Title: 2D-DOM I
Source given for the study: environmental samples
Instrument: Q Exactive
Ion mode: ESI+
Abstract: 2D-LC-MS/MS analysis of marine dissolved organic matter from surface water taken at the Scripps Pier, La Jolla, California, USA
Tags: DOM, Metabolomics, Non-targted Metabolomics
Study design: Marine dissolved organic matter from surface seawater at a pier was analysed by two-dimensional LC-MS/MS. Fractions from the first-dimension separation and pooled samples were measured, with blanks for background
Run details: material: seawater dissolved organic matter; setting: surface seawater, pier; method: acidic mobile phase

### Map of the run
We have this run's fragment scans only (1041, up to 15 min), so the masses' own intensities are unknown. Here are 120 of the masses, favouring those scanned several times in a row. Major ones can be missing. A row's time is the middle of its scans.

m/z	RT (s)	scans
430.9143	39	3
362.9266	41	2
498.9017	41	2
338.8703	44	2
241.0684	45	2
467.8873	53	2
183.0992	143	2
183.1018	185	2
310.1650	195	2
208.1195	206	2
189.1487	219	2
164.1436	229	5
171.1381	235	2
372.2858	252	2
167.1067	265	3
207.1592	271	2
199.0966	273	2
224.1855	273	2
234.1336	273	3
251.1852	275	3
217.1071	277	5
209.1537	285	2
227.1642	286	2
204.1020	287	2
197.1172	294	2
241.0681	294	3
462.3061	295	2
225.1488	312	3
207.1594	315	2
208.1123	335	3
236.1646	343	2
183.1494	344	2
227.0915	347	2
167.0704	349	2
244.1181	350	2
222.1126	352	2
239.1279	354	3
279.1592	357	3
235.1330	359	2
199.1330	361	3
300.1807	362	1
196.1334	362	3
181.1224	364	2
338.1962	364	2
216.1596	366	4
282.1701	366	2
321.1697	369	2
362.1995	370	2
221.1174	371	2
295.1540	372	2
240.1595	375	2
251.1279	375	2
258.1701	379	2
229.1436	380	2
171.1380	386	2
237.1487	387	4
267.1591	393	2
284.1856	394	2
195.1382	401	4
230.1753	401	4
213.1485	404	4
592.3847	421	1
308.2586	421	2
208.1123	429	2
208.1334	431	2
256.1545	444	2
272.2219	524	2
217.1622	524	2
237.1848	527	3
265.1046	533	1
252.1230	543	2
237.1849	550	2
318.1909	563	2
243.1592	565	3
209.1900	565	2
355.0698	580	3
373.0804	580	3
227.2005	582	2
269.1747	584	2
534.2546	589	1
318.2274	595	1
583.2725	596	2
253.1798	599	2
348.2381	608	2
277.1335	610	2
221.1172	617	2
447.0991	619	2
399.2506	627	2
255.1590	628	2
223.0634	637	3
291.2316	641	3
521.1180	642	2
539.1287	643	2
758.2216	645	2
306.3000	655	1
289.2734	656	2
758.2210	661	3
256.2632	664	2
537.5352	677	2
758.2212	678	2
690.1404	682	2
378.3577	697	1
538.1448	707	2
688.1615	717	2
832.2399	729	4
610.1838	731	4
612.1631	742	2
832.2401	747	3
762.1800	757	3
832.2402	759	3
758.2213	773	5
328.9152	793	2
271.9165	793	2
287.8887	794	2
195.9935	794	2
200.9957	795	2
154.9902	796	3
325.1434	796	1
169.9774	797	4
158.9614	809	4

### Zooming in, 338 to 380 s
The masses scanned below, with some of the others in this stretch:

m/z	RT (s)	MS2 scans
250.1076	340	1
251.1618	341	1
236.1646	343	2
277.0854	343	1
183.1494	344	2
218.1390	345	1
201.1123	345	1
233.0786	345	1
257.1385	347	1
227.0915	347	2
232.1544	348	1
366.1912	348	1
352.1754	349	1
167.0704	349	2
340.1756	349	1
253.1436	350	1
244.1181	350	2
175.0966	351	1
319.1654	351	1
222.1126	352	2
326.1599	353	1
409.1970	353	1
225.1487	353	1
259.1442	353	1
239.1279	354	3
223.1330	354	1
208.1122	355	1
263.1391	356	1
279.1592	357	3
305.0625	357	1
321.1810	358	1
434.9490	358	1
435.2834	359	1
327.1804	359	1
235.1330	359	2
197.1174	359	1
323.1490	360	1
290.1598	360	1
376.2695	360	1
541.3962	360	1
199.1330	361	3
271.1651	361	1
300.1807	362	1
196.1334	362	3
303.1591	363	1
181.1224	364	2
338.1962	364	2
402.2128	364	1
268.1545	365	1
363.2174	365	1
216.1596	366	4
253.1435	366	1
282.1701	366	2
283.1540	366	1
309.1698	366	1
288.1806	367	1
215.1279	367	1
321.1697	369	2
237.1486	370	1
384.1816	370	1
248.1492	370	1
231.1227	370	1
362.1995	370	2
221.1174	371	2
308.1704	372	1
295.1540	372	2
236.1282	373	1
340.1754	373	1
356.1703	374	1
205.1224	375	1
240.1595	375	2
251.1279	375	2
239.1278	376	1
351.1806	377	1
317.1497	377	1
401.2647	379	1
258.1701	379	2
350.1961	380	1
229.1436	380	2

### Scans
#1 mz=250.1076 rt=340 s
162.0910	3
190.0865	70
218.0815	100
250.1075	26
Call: C13H16NO4+; most likely C13H15NO4 as [M+H]+. No structure assigned. Estimated probability 0.92.
Annotated peaks:
- 190.0865: C11H12NO2+
- 218.0815: C12H12NO3+
- 250.1075: C13H16NO4+ precursor
Possible structures for C13H15NO4 [M+H]+ (probability):
- methyl 4,6-dimethoxy-5-methyl-1H-indole-2-carboxylate, COC(=O)c1cc2c(OC)c(C)c(OC)cc2[nH]1 0.10
- something else 0.90

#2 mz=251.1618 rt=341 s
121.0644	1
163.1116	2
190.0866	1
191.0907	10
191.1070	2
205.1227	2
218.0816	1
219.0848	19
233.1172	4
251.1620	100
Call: No formula scored well. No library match.

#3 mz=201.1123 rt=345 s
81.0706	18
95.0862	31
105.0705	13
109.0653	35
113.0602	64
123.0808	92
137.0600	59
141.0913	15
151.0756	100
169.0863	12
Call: The ion is C10H17O4+. Estimated probability 1.00.
Annotated peaks:
- 81.0706: C6H9+
- 95.0862: C7H11+
- 105.0705: C8H9+
- 109.0653: C7H9O+
- 113.0602: C6H9O2+
- 123.0808: C8H11O+
- 137.0600: C8H9O2+
- 141.0913: C8H13O2+
- 151.0756: C9H11O2+
- 169.0863: C9H13O3+

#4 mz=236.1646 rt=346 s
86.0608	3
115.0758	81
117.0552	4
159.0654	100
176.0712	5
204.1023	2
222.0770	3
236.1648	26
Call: Tentative composition C14H22NO2+.

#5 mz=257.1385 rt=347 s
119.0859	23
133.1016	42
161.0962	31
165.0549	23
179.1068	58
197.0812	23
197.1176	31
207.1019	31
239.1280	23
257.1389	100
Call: The ion is C13H21O5+. Estimated probability 1.00.
Annotated peaks:
- 119.0859: C9H11+
- 133.1016: C10H13+
- 161.0962: C11H13O+
- 179.1068: C11H15O2+
- 197.0812: C10H13O4+
- 197.1176: C11H17O3+
- 207.1019: C12H15O3+
- 239.1280: C13H19O4+
- 257.1389: C13H21O5+ precursor

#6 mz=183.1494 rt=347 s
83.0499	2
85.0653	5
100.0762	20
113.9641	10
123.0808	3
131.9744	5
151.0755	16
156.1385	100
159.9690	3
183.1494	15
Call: C10H19N2O+; most likely C10H18N2O as [M+H]+. No structure assigned. Estimated probability 0.92.
Annotated peaks:
- 85.0653: C5H9O+
- 100.0762: C5H10NO+
- 156.1385: C9H18NO+
- 183.1494: C10H19N2O+ precursor

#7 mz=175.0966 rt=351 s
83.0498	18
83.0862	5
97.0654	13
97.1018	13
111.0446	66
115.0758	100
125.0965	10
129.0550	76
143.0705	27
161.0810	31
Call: Likely Dimethyl adipate, COC(=O)CCCCC(=O)OC (C8H14O4, [M+H]+). Estimated probability 0.74. Likely class: Fatty Acyls.
Annotated peaks:
- 83.0498: C5H7O+
- 83.0862: C6H11+
- 97.0654: C6H9O+
- 97.1018: C7H13+
- 111.0446: C6H7O2+
- 115.0758: C6H11O2+ from *CCCCC(=O)OC
- 129.0550: C6H9O3+
- 143.0705: C7H11O3+
- 161.0810: C7H13O4+
Possible structures for C8H14O4 [M+H]+ (probability):
- Dimethyl adipate, COC(=O)CCCCC(=O)OC 0.74
- something else 0.26

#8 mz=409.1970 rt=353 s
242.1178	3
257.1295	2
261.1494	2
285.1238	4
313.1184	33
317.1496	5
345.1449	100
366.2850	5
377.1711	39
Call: Likely metal adduct ion. Estimated probability 0.55.

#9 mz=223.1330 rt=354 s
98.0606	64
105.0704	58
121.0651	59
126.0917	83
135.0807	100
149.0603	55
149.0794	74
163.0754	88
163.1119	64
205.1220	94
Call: C13H19O3+; most likely C13H18O3 as [M+H]+. No structure assigned. Estimated probability 0.74.
Annotated peaks:
- 105.0704: C8H9+
- 121.0651: C8H9O+
- 135.0807: C9H11O+
- 149.0603: C9H9O2+
- 163.0754: C10H11O2+
- 163.1119: C11H15O+
- 205.1220: C13H17O2+

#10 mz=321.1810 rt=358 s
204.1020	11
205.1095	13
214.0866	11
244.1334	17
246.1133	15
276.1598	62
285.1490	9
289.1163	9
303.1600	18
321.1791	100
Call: Losses from the precursor: CH3NO to 276.1598. Ranked ion formulas (unconfirmed): C17H25N2O4+, score 0.81. Assuming C17H25N2O4+: fragment formulas: 276.1598 C16H22NO3+, 246.1133 C14H16NO3+, 244.1334 C15H18NO2+, 204.1020 C12H14NO2+. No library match.

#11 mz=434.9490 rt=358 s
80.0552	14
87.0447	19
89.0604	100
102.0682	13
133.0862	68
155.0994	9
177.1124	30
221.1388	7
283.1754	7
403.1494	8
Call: Fragments with one fitting formula: 133.0862 C6H13O3+, 89.0604 C4H9O2+, 87.0447 C4H7O2+. Commonly read as 133.0862 (polyethylene glycol unit), 89.0604 (polyethylene glycol unit), though other structures fit. No formula scored well. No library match.

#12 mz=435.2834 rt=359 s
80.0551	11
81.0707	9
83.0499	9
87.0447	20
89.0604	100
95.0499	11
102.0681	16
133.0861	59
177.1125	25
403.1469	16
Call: Fragments with one fitting formula: 133.0861 C6H13O3+, 95.0499 C6H7O+, 89.0604 C4H9O2+, 87.0447 C4H7O2+. Commonly read as 133.0861 (polyethylene glycol unit), 89.0604 (polyethylene glycol unit), though other structures fit. No formula scored well. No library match.

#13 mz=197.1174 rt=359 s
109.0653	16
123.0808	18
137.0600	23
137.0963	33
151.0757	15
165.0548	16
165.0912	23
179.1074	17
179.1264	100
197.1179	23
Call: The ion is C11H17O3+. Estimated probability 1.00.
Annotated peaks:
- 109.0653: C7H9O+
- 123.0808: C8H11O+
- 137.0600: C8H9O2+
- 137.0963: C9H13O+
- 151.0757: C9H11O2+
- 165.0912: C10H13O2+
- 179.1074: C11H15O2+
- 197.1179: C11H17O3+ precursor

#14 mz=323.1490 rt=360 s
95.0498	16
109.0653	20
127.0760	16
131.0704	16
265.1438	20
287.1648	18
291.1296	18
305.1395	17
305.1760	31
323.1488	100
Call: C17H23O6+; most likely C17H22O6 as [M+H]+. No structure assigned. Estimated probability 0.84.
Annotated peaks:
- 95.0498: C6H7O+
- 109.0653: C7H9O+
- 127.0760: C7H11O2+
- 131.0704: C6H11O3+
- 265.1438: C15H21O4+
- 305.1395: C17H21O5+
- 323.1488: C17H23O6+ precursor

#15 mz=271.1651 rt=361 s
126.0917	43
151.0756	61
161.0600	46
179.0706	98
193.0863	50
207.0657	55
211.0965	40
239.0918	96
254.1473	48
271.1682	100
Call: Fragments with one fitting formula: 126.0917 C7H12NO+. No formula scored well. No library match.

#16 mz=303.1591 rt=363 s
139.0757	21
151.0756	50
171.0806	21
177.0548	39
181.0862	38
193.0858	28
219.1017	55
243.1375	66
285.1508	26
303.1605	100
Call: The ion is C18H23O4+. Estimated probability 0.99.
Annotated peaks:
- 139.0757: C8H11O2+
- 151.0756: C9H11O2+
- 171.0806: C12H11O+
- 177.0548: C10H9O3+
- 181.0862: C10H13O3+
- 193.0858: C11H13O3+
- 219.1017: C13H15O3+
- 303.1605: C18H23O4+ precursor

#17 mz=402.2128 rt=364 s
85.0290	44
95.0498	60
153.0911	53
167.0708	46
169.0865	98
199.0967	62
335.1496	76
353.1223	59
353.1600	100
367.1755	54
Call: Tentative composition C19H32NO8+. Estimated probability 0.59.
Annotated peaks:
- 85.0290: C4H5O2+
- 95.0498: C6H7O+
- 153.0911: C9H13O2+
- 167.0708: C9H11O3+
- 169.0865: C9H13O3+
- 199.0967: C10H15O4+
- 335.1496: C18H23O6+
- 353.1600: C18H25O7+
- 367.1755: C19H27O7+

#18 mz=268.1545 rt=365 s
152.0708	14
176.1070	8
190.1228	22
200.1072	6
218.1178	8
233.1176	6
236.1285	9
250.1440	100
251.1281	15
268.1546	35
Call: The ion is C14H22NO4+. Estimated probability 1.00.
Annotated peaks:
- 152.0708: C8H10NO2+
- 176.1070: C11H14NO+
- 190.1228: C12H16NO+
- 200.1072: C13H14NO+
- 218.1178: C13H16NO2+
- 233.1176: C14H17O3+
- 236.1285: C13H18NO3+
- 250.1440: C14H20NO3+
- 251.1281: C14H19O4+
- 268.1546: C14H22NO4+ precursor

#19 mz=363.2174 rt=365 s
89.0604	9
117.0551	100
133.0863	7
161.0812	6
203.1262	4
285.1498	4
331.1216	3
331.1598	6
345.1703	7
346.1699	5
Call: Fragments with one fitting formula: 161.0812 C7H13O4+, 133.0863 C6H13O3+, 117.0551 C5H9O3+, 89.0604 C4H9O2+. Ranked ion formulas (unconfirmed): C21H31O5+, score 0.34. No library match.

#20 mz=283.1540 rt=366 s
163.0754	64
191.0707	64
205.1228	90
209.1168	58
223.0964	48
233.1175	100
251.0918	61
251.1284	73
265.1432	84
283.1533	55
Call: C15H23O5+; most likely C15H22O5 as [M+H]+. No structure assigned. Estimated probability 0.76.
Annotated peaks:
- 163.0754: C10H11O2+
- 205.1228: C13H17O2+
- 209.1168: C12H17O3+
- 223.0964: C12H15O4+
- 233.1175: C14H17O3+
- 251.1284: C14H19O4+
- 265.1432: C15H21O4+
- 283.1533: C15H23O5+ precursor

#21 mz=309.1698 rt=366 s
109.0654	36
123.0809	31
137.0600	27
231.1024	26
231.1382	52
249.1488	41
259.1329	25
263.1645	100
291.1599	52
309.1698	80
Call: The ion is C17H25O5+. Estimated probability 0.99.
Annotated peaks:
- 109.0654: C7H9O+
- 123.0809: C8H11O+
- 137.0600: C8H9O2+
- 231.1024: C14H15O3+
- 231.1382: C15H19O2+
- 249.1488: C15H21O3+
- 259.1329: C16H19O3+
- 263.1645: C16H23O3+
- 291.1599: C17H23O4+
- 309.1698: C17H25O5+ precursor

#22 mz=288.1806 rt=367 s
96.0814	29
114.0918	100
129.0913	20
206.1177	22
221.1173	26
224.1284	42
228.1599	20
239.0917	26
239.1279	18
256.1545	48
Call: C14H26NO5+; most likely C14H25NO5 as [M+H]+. No structure assigned. Estimated probability 0.92. Likely class: Fatty Acyls.
Annotated peaks:
- 96.0814: C6H10N+
- 114.0918: C6H12NO+
- 129.0913: C7H13O2+
- 206.1177: C12H16NO2+
- 221.1173: C13H17O3+
- 224.1284: C12H18NO3+
- 228.1599: C12H22NO3+
- 239.1279: C13H19O4+
- 256.1545: C13H22NO4+
Possible structures for C14H25NO5 [M+H]+ (probability):
- COC(=O)CCCCCNC(=O)CCCCCC(=O)O (in silico) 0.10
- COC(=O)CCCCCNC(=O)CCCCC(=O)OC (in silico) 0.05
- something else 0.85

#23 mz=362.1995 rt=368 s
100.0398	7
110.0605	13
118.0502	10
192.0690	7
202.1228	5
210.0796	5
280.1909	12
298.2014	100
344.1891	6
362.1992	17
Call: C17H32NO5S+; most likely C17H31NO5S as [M+H]+. No structure assigned. This ion alone may not settle the call. Estimated probability 0.81.
Annotated peaks:
- 100.0398: C4H6NO2+
- 110.0605: C6H8NO+
- 118.0502: C4H8NO3+
- 192.0690: C7H14NO3S+
- 210.0796: C7H16NO4S+
- 280.1909: C16H26NO3+
- 298.2014: C16H28NO4+
- 344.1891: C17H30NO4S+
- 362.1992: C17H32NO5S+ precursor

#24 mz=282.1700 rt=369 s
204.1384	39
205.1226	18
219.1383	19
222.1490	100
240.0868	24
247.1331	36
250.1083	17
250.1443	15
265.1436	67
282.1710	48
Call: The ion is C15H24NO4+. Estimated probability 1.00.
Annotated peaks:
- 204.1384: C13H18NO+
- 205.1226: C13H17O2+
- 219.1383: C14H19O2+
- 222.1490: C13H20NO2+
- 247.1331: C15H19O3+
- 250.1443: C14H20NO3+
- 265.1436: C15H21O4+
- 282.1710: C15H24NO4+ precursor

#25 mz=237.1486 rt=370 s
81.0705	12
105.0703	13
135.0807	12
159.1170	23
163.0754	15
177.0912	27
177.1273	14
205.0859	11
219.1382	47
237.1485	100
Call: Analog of parthenolide (C=C1C(=O)OC2C1CCC(C)=CCCC1(C)OC21); mass difference -12.0000, -C. Likely C14H20O3, observed as [M+H]+. Treat the relationship as a lead only.
Annotated peaks:
- 81.0705: C6H9+
- 105.0703: C8H9+
- 135.0807: C9H11O+
- 159.1170: C12H15+
- 163.0754: C10H11O2+
- 177.0912: C11H13O2+
- 177.1273: C12H17O+
- 219.1382: C14H19O2+
- 237.1485: C14H21O3+ precursor

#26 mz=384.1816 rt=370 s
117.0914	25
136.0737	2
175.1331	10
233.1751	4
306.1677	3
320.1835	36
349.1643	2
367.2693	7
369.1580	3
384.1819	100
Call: Elutes with scan 23, and together they fit one molecule, C17H31NO5S, as [M+H]+ there and [M+Na]+ here. That would make the ion C17H31NNaO5S+.
Annotated peaks:
- 117.0914: C6H13O2+
- 136.0737: C6H11NNaO+
- 175.1331: C9H19O3+
- 233.1751: C12H25O4+
- 306.1677: C15H25NNaO4+
- 320.1835: C16H27NNaO4+
- 384.1819: C17H31NNaO5S+ precursor

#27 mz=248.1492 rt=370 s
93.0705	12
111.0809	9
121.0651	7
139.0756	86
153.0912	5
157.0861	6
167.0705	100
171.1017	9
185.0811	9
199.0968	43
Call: C11H22NO5+; most likely C11H18O5 as [M+NH4]+. No structure assigned. Estimated probability 0.99. Likely class: Keto acids and derivatives.
Annotated peaks:
- 93.0705: C7H9+
- 111.0809: C7H11O+
- 121.0651: C8H9O+
- 139.0756: C8H11O2+
- 153.0912: C9H13O2+
- 157.0861: C8H13O3+
- 167.0705: C9H11O3+
- 171.1017: C9H15O3+
- 185.0811: C9H13O4+
- 199.0968: C10H15O4+

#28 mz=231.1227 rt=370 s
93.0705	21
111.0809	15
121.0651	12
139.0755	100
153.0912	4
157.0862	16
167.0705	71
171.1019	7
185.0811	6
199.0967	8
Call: Appears at about the same time as scan 27, and the two masses fit one molecule, C11H18O5, as [M+NH4]+ there and [M+H]+ here. So this ion is probably C11H19O5+.
Annotated peaks:
- 93.0705: C7H9+
- 111.0809: C7H11O+
- 121.0651: C8H9O+
- 139.0755: C8H11O2+
- 153.0912: C9H13O2+
- 157.0862: C8H13O3+
- 167.0705: C9H11O3+
- 171.1019: C9H15O3+
- 185.0811: C9H13O4+
- 199.0967: C10H15O4+
Possible structures for C11H18O5 [M+H]+ (probability):
- dimethyl 4-oxononanedioate, COC(=O)CCCCC(=O)CCC(=O)OC 0.18
- something else 0.82

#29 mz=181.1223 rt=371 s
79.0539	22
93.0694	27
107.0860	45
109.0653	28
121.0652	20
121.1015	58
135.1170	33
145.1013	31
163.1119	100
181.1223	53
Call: The ion is C11H17O2+. May be an in-source fragment. Estimated probability 1.00.
Annotated peaks:
- 79.0539: C6H7+
- 93.0694: C7H9+
- 107.0860: C8H11+
- 109.0653: C7H9O+
- 121.0652: C8H9O+
- 121.1015: C9H13+
- 135.1170: C10H15+
- 145.1013: C11H13+
- 163.1119: C11H15O+
- 181.1223: C11H17O2+ precursor

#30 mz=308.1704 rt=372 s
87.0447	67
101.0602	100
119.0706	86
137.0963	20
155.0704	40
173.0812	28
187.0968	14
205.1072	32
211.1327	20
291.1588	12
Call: C13H26NO7+; most likely C13H22O7 as [M+NH4]+. No structure assigned. Estimated probability 0.96. Likely class: Carboxylic acids and derivatives.
Annotated peaks:
- 87.0447: C4H7O2+
- 101.0602: C5H9O2+
- 119.0706: C5H11O3+
- 137.0963: C9H13O+
- 155.0704: C8H11O3+
- 173.0812: C8H13O4+
- 187.0968: C9H15O4+
- 205.1072: C9H17O5+
- 211.1327: C12H19O3+
Possible structures for C13H22O7 [M+NH4]+ (probability):
- COC(=O)CC(C)OC(=O)CC(C)OC(=O)CC(C)O 0.51
- something else 0.49

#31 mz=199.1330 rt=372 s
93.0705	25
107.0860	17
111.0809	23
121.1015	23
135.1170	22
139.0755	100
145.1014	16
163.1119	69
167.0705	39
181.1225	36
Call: The ion is C11H19O3+. Estimated probability 1.00.
Annotated peaks:
- 93.0705: C7H9+
- 107.0860: C8H11+
- 111.0809: C7H11O+
- 121.1015: C9H13+
- 135.1170: C10H15+
- 139.0755: C8H11O2+
- 145.1014: C11H13+
- 163.1119: C11H15O+
- 181.1225: C11H17O2+

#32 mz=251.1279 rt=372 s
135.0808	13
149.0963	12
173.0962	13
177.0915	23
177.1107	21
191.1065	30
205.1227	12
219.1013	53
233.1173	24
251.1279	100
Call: The ion is C14H19O4+. Estimated probability 1.00.
Annotated peaks:
- 135.0808: C9H11O+
- 149.0963: C10H13O+
- 173.0962: C12H13O+
- 177.0915: C11H13O2+
- 191.1065: C12H15O2+
- 205.1227: C13H17O2+
- 219.1013: C13H15O3+
- 233.1173: C14H17O3+
- 251.1279: C14H19O4+ precursor

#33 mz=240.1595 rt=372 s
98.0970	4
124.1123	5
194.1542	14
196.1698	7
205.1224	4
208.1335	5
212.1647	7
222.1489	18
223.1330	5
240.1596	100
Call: The ion is C13H22NO3+. Estimated probability 1.00.
Annotated peaks:
- 98.0970: C6H12N+
- 124.1123: C8H14N+
- 194.1542: C12H20NO+
- 196.1698: C12H22NO+
- 205.1224: C13H17O2+
- 208.1335: C12H18NO2+
- 212.1647: C12H22NO2+
- 222.1489: C13H20NO2+
- 223.1330: C13H19O3+
- 240.1596: C13H22NO3+ precursor

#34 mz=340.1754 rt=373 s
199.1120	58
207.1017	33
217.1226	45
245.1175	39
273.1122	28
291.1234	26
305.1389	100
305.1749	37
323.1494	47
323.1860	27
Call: C17H26NO6+; most likely C17H22O6 as [M+NH4]+. No structure assigned. Estimated probability 0.97.
Annotated peaks:
- 199.1120: C14H15O+
- 207.1017: C12H15O3+
- 217.1226: C14H17O2+
- 245.1175: C15H17O3+
- 273.1122: C16H17O4+
- 291.1234: C16H19O5+
- 305.1389: C17H21O5+
- 323.1494: C17H23O6+

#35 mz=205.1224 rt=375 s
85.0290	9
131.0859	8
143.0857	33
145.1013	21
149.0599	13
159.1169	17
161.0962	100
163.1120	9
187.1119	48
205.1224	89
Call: The ion is C13H17O2+. Estimated probability 1.00.
Annotated peaks:
- 85.0290: C4H5O2+
- 131.0859: C10H11+
- 143.0857: C11H11+
- 145.1013: C11H13+
- 149.0599: C9H9O2+
- 159.1169: C12H15+
- 161.0962: C11H13O+
- 163.1120: C11H15O+
- 187.1119: C13H15O+
- 205.1224: C13H17O2+ precursor

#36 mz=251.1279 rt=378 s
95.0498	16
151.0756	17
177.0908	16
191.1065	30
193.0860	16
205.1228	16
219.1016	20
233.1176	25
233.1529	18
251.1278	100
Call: The ion is C14H19O4+. Estimated probability 1.00.
Annotated peaks:
- 95.0498: C6H7O+
- 151.0756: C9H11O2+
- 177.0908: C11H13O2+
- 191.1065: C12H15O2+
- 193.0860: C11H13O3+
- 205.1228: C13H17O2+
- 219.1016: C13H15O3+
- 233.1176: C14H17O3+
- 251.1278: C14H19O4+ precursor

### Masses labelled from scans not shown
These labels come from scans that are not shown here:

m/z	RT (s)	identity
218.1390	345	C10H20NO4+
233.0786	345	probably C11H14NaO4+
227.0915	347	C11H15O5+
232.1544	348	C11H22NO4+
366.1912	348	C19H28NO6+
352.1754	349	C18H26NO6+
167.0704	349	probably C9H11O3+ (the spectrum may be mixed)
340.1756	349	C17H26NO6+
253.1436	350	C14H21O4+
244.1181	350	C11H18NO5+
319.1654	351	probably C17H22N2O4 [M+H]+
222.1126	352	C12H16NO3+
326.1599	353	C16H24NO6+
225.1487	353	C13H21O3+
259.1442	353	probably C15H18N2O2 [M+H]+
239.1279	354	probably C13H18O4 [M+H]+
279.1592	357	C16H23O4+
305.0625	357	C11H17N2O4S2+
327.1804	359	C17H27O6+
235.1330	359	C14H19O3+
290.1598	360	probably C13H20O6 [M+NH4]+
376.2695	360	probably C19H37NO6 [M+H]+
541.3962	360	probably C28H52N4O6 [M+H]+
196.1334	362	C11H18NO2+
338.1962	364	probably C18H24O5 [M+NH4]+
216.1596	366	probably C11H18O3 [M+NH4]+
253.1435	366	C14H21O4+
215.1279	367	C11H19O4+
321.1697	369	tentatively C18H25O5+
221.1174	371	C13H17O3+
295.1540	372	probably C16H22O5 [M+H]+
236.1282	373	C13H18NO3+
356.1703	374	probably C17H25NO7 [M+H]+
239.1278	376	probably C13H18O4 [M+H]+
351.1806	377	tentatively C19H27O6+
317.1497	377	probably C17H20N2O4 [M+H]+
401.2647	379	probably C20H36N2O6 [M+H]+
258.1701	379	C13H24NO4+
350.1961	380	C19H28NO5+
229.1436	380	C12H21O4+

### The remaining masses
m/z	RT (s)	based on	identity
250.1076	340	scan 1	probably C13H15NO4 [M+H]+
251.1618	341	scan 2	unknown
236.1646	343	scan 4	tentatively C14H22NO2+
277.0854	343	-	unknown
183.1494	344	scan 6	probably C10H18N2O [M+H]+
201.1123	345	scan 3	C10H17O4+
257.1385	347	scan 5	C13H21O5+
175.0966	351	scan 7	likely Dimethyl adipate, C8H14O4 [M+H]+, usually a lab contaminant
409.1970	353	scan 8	probably a metal adduct ion
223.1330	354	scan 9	probably C13H18O3 [M+H]+
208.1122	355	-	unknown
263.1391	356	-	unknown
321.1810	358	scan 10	unknown
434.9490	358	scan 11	unknown
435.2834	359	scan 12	unknown
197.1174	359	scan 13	C11H17O3+
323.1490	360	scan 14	probably C17H22O6 [M+H]+
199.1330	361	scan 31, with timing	probably [M+H]+ of the molecule that gives 216.1596 (C11H18O3)
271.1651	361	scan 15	unknown
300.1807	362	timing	probably [M+NH4]+ of the molecule that gives 283.1540 (C15H22O5)
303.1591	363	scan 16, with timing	probably [M+H-H2O]+ of the molecule that gives 338.1962 (C18H24O5)
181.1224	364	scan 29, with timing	probably [M+H-H2O]+ of the molecule that gives 216.1596 (C11H18O3)
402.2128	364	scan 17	tentatively C19H32NO8+
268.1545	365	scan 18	C14H22NO4+
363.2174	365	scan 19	unknown
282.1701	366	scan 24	C15H24NO4+
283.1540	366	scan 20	probably C15H22O5 [M+H]+
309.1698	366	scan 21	C17H25O5+
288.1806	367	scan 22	probably C14H25NO5 [M+H]+
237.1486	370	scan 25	probably C14H20O3 [M+H]+
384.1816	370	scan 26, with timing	probably [M+Na]+ of the molecule that gives 362.1995 (C17H31NO5S)
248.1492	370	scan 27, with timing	probably [M+NH4]+ of the molecule that gives 231.1227 (C11H18O5)
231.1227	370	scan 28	probably C11H18O5 [M+H]+
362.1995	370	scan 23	probably C17H31NO5S [M+H]+
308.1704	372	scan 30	probably C13H22O7 [M+NH4]+
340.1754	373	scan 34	probably C17H22O6 [M+NH4]+
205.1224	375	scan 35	C13H17O2+
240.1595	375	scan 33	C13H22NO3+
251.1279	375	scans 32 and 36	C14H19O4+

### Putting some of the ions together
- At 364 s, 2 masses probably come from one molecule, C18H24O5: 338.1962 [M+NH4]+ and 303.1591 [M+H-H2O]+.
- At 366 s, 3 masses probably come from one molecule, C11H18O3: 216.1596 [M+NH4]+, 199.1330 [M+H]+ and 181.1224 [M+H-H2O]+.
- At 366 s, 2 masses probably come from one molecule, C15H22O5: 283.1540 [M+H]+ and 300.1807 [M+NH4]+.
- At 370 s, 2 masses probably come from one molecule, C11H18O5: 231.1227 [M+H]+ and 248.1492 [M+NH4]+.
- At 370 s, 2 masses probably come from one molecule, C17H31NO5S: 362.1995 [M+H]+ and 384.1816 [M+Na]+.